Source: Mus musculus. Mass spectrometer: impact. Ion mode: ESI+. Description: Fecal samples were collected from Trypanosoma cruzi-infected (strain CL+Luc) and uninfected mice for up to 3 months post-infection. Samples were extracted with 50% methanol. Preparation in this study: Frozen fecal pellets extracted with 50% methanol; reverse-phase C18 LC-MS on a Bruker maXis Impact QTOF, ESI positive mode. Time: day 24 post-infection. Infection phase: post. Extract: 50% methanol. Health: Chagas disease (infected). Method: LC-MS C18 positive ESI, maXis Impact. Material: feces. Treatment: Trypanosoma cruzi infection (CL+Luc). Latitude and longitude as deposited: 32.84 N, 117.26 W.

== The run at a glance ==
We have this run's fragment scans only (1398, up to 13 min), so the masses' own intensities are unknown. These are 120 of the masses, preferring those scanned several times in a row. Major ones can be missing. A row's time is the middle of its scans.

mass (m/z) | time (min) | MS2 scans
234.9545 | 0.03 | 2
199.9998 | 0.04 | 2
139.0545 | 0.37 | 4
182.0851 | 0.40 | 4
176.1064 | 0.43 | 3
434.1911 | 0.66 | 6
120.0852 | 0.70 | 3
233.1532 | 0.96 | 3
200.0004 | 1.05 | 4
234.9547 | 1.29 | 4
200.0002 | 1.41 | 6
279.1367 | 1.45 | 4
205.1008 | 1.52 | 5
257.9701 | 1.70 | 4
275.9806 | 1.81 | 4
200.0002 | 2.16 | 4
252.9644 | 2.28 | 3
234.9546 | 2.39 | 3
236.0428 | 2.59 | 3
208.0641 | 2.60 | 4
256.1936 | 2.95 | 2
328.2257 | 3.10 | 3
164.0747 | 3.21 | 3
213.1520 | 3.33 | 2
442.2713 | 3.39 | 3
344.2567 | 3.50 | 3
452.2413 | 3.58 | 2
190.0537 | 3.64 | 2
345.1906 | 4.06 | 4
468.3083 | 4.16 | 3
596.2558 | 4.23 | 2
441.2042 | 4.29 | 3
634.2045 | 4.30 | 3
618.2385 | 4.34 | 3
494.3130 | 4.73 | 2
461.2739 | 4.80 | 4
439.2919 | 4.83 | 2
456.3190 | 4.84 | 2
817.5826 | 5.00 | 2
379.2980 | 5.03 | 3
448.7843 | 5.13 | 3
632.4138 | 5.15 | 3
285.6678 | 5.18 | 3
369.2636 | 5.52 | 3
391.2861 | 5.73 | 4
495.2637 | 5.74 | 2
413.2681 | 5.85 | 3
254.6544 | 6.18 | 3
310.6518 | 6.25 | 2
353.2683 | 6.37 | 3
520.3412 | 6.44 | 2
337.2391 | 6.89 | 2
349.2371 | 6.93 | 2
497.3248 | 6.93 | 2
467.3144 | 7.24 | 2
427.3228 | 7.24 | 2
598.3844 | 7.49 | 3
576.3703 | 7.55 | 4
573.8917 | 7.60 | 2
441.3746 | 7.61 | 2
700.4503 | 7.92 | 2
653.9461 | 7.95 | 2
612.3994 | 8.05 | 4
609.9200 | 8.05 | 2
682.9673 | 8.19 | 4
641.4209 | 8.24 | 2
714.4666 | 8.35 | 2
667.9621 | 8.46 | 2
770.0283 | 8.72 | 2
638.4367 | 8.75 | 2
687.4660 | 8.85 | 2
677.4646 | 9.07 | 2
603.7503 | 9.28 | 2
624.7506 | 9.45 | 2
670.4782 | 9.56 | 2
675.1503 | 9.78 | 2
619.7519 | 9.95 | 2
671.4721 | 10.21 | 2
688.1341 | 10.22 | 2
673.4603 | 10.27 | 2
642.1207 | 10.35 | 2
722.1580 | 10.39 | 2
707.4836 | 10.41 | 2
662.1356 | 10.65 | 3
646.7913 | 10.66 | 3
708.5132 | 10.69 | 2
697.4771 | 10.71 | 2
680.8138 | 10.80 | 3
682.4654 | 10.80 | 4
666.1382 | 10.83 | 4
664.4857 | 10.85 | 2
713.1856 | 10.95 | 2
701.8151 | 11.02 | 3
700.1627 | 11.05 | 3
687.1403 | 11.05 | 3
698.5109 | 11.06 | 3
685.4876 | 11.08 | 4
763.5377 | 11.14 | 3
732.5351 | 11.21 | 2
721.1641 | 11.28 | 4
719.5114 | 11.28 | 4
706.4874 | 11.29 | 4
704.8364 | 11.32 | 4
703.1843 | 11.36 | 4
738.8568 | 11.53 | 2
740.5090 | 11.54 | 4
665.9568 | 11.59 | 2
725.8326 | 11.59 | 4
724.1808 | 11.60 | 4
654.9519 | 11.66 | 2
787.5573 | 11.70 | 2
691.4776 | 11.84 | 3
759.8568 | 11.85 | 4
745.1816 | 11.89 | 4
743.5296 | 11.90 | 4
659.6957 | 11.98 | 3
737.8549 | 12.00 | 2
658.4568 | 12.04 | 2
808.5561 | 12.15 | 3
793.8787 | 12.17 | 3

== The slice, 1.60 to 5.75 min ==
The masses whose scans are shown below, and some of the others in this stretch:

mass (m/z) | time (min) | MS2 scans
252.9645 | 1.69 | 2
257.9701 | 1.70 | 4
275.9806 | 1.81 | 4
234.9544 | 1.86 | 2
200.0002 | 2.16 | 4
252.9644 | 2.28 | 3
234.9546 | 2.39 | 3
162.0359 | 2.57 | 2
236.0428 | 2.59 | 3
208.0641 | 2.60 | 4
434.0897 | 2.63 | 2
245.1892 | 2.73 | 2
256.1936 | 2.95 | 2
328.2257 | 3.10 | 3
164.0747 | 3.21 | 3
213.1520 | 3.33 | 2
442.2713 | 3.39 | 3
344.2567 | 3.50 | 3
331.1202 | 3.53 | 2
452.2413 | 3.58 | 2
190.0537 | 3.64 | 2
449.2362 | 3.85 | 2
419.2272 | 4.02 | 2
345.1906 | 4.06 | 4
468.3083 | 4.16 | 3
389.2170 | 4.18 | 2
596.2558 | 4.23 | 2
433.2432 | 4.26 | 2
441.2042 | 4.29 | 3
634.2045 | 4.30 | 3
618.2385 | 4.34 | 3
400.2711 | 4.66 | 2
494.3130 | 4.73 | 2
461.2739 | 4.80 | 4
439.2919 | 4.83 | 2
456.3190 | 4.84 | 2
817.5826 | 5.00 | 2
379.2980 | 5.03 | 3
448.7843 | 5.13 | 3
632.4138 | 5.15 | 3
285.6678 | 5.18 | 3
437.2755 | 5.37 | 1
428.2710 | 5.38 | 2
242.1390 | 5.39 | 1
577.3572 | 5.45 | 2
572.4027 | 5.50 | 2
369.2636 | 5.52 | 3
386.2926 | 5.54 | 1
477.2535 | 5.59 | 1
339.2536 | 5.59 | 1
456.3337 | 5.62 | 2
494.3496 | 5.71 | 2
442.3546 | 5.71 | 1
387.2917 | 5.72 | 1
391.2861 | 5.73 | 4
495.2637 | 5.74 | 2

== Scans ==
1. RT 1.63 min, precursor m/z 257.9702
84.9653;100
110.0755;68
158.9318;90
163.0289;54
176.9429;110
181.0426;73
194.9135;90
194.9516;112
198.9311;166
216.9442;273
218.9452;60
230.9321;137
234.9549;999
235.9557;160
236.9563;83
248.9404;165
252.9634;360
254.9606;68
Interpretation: Reads as inorganic or metal-containing ion.

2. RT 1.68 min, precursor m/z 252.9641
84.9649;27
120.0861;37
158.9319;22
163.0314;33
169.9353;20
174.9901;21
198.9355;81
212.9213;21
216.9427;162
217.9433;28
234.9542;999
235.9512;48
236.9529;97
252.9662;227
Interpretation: Reads as inorganic or metal-containing ion.

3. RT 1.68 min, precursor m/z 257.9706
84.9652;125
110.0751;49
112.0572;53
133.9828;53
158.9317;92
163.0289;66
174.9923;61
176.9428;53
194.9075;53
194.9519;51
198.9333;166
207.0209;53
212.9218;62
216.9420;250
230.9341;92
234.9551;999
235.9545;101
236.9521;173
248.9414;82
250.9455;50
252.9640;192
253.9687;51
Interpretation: Reads as inorganic or metal-containing ion.

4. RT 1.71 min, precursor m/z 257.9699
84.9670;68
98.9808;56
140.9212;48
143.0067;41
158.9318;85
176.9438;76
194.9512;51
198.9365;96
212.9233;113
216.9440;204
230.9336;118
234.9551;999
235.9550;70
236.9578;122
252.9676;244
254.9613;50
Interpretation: Reads as inorganic or metal-containing ion.

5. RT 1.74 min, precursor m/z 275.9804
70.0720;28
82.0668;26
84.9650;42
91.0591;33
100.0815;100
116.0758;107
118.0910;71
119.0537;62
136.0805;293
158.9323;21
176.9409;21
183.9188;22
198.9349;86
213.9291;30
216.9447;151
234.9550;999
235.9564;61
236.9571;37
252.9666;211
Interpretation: Reads as inorganic or metal-containing ion.

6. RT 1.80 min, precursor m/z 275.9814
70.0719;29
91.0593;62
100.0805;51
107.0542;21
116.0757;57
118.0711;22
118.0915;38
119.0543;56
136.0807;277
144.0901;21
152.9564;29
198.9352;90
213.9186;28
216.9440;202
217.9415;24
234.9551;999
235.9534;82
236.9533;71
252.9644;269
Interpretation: Reads as inorganic or metal-containing ion.

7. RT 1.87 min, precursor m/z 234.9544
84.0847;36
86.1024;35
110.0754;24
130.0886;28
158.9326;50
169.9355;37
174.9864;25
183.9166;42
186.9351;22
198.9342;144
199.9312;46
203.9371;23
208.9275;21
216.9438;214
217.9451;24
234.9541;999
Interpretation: Reads as inorganic or metal-containing ion.

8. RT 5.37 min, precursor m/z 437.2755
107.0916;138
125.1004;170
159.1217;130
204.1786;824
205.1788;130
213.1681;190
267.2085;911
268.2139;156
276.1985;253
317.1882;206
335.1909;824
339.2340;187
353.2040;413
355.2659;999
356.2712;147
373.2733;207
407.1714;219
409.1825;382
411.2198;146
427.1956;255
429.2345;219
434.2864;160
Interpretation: No annotation.

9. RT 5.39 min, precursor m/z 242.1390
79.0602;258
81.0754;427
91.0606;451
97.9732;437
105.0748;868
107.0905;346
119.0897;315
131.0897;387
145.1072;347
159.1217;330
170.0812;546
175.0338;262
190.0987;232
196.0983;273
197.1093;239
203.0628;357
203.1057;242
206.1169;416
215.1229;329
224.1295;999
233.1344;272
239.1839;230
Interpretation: Best ion formula, uncertain: C12H20NO4+. A better scan would help confirm this. Much of the strong signal is not assigned to this ion.

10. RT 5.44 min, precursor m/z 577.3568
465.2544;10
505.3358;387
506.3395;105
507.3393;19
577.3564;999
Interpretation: Ion C27H54NaO11+, likely [M+Na]+ of C27H54O11; structure open. Another ion of the same compound would help confirm this.

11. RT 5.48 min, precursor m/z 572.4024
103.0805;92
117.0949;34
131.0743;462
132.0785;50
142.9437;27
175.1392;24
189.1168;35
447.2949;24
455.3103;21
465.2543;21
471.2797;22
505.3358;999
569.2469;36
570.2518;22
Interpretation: Elutes with scan 10, and together they fit one molecule, C27H54O11, as [M+Na]+ there and [M+NH4]+ here. So this ion is probably C27H58NO11+.
Assigned peaks: 505.3358 = C26H49O9+

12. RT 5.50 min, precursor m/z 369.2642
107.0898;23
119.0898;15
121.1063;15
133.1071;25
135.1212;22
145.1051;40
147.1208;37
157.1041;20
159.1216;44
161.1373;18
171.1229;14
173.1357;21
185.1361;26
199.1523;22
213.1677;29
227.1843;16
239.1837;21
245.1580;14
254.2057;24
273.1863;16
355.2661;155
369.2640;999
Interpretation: Best ion formula, uncertain: C21H37O5+. Another ion of the same compound would help confirm this.

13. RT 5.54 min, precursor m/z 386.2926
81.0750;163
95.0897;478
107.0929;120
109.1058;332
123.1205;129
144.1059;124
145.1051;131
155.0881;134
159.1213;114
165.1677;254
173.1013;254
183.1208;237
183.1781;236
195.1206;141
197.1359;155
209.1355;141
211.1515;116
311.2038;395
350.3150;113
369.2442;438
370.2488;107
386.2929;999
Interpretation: Best ion formula, uncertain: C21H40NO5+. A better scan would help confirm this. Much of the strong signal is not assigned to this ion.

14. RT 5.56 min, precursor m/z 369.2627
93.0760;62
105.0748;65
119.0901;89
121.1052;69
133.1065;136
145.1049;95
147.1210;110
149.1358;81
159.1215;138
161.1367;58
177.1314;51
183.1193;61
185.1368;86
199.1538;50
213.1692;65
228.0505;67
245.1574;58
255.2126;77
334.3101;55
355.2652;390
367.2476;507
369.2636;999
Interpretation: Best ion formula, uncertain: C21H37O5+. Another ion of the same compound would help confirm this.

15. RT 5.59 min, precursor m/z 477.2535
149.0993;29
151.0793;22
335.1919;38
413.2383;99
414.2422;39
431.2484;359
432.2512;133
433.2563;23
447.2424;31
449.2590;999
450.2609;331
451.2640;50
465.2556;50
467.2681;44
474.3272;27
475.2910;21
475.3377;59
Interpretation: Mass differences fit CO to 449.2590, CH2O2 to 431.2484.

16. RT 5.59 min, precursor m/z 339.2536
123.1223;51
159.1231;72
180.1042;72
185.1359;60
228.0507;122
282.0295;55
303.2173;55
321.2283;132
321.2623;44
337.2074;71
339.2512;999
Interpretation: Composition C18H36NaO4+; not identified further. Another ion of the same compound would help confirm this.

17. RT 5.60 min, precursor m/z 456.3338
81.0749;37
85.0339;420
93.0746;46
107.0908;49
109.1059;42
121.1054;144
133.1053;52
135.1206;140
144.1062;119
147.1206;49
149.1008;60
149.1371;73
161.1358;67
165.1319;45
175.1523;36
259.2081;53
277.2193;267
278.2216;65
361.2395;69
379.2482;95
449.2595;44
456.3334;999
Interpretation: Best ion formula, uncertain: C25H46NO6+. A better scan would help confirm this.

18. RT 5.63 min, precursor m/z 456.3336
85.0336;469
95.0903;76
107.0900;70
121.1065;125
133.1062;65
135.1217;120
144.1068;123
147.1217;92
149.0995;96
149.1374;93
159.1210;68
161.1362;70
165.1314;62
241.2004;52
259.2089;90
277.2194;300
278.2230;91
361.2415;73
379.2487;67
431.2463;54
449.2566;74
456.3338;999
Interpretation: Best ion formula, uncertain: C25H46NO6+.

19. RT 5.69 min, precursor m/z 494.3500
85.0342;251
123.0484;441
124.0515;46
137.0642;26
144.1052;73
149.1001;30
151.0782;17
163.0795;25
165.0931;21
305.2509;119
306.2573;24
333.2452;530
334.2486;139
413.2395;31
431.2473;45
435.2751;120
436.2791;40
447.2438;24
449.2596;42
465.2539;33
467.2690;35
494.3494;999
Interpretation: Best ion formula, uncertain: C28H48NO6+. A better scan would help confirm this.

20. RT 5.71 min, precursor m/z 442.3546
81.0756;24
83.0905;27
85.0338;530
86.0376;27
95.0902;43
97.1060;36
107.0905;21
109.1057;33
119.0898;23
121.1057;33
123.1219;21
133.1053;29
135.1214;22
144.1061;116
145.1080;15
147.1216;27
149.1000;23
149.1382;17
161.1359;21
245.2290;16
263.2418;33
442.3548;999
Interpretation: Best ion formula, uncertain: C25H48NO5+.

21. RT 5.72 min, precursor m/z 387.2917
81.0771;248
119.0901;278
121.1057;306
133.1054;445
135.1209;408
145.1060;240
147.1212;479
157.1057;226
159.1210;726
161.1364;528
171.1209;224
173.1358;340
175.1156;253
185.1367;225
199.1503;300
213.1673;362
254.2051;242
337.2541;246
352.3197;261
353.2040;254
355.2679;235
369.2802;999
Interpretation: Composition C25H39O3+; not identified further. A better scan would help confirm this. Much of the strong signal is not assigned to this ion.

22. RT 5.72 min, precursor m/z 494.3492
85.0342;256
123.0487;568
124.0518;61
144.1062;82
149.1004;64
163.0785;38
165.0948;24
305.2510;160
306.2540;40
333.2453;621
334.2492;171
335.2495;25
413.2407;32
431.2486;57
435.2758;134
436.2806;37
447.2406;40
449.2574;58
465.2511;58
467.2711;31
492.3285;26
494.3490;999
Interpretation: Best ion formula, uncertain: C28H48NO6+.

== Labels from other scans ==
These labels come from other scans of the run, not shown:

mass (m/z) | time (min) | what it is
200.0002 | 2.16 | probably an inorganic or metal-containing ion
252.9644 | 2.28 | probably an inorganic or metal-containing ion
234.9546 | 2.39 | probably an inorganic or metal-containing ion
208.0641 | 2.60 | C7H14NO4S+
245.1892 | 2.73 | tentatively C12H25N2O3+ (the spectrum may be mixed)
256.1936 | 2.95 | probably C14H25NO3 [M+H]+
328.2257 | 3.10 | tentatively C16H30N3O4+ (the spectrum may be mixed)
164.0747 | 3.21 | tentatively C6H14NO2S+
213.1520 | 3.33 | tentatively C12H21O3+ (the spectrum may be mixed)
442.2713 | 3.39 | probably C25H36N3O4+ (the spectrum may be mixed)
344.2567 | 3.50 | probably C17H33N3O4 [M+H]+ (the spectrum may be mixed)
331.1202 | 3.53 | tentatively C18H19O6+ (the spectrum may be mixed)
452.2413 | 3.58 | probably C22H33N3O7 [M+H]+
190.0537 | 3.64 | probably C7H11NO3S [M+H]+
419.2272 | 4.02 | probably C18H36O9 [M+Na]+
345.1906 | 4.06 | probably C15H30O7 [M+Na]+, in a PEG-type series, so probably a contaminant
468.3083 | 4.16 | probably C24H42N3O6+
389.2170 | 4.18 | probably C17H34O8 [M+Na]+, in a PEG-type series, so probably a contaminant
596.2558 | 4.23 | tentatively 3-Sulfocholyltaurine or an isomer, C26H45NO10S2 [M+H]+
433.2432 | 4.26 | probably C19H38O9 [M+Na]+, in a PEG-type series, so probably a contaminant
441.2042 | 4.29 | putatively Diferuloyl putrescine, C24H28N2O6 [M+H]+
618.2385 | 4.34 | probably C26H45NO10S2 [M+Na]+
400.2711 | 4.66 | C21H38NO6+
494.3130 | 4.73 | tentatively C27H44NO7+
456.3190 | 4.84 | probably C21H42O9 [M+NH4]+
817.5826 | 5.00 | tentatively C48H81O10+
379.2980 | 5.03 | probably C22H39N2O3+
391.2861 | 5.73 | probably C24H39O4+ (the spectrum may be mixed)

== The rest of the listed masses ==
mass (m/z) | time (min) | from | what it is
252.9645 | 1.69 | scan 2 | probably an inorganic or metal-containing ion
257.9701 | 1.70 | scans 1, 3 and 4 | probably an inorganic or metal-containing ion
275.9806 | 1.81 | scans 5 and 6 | probably an inorganic or metal-containing ion
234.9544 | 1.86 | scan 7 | probably an inorganic or metal-containing ion
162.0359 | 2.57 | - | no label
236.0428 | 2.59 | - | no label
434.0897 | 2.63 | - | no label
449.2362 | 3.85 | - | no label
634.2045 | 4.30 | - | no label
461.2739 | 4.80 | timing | probably [M+Na]+ of the molecule that gives 456.3190 (C21H42O9)
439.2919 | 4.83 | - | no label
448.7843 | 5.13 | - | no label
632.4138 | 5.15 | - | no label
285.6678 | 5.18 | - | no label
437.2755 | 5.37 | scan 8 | no label
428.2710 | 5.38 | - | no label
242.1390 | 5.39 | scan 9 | tentatively C12H20NO4+ (the spectrum may be mixed)
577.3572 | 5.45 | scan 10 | probably C27H54O11 [M+Na]+
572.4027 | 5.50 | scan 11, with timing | probably [M+NH4]+ of the molecule that gives 577.3572 (C27H54O11)
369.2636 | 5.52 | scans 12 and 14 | tentatively C21H37O5+
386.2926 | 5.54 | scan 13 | tentatively C21H40NO5+ (the spectrum may be mixed)
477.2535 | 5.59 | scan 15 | no label
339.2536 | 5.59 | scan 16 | probably C18H36NaO4+
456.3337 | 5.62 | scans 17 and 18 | tentatively C25H46NO6+
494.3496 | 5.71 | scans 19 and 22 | tentatively C28H48NO6+
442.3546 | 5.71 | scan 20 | tentatively C25H48NO5+
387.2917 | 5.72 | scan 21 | probably C25H39O3+ (the spectrum may be mixed)
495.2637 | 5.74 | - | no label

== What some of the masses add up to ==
- At 4.84 min, 2 masses probably come from one molecule, C21H42O9: 456.3190 [M+NH4]+ and 461.2739 [M+Na]+.
- At 5.45 min, 2 masses probably come from one molecule, C27H54O11: 577.3572 [M+Na]+ and 572.4027 [M+NH4]+.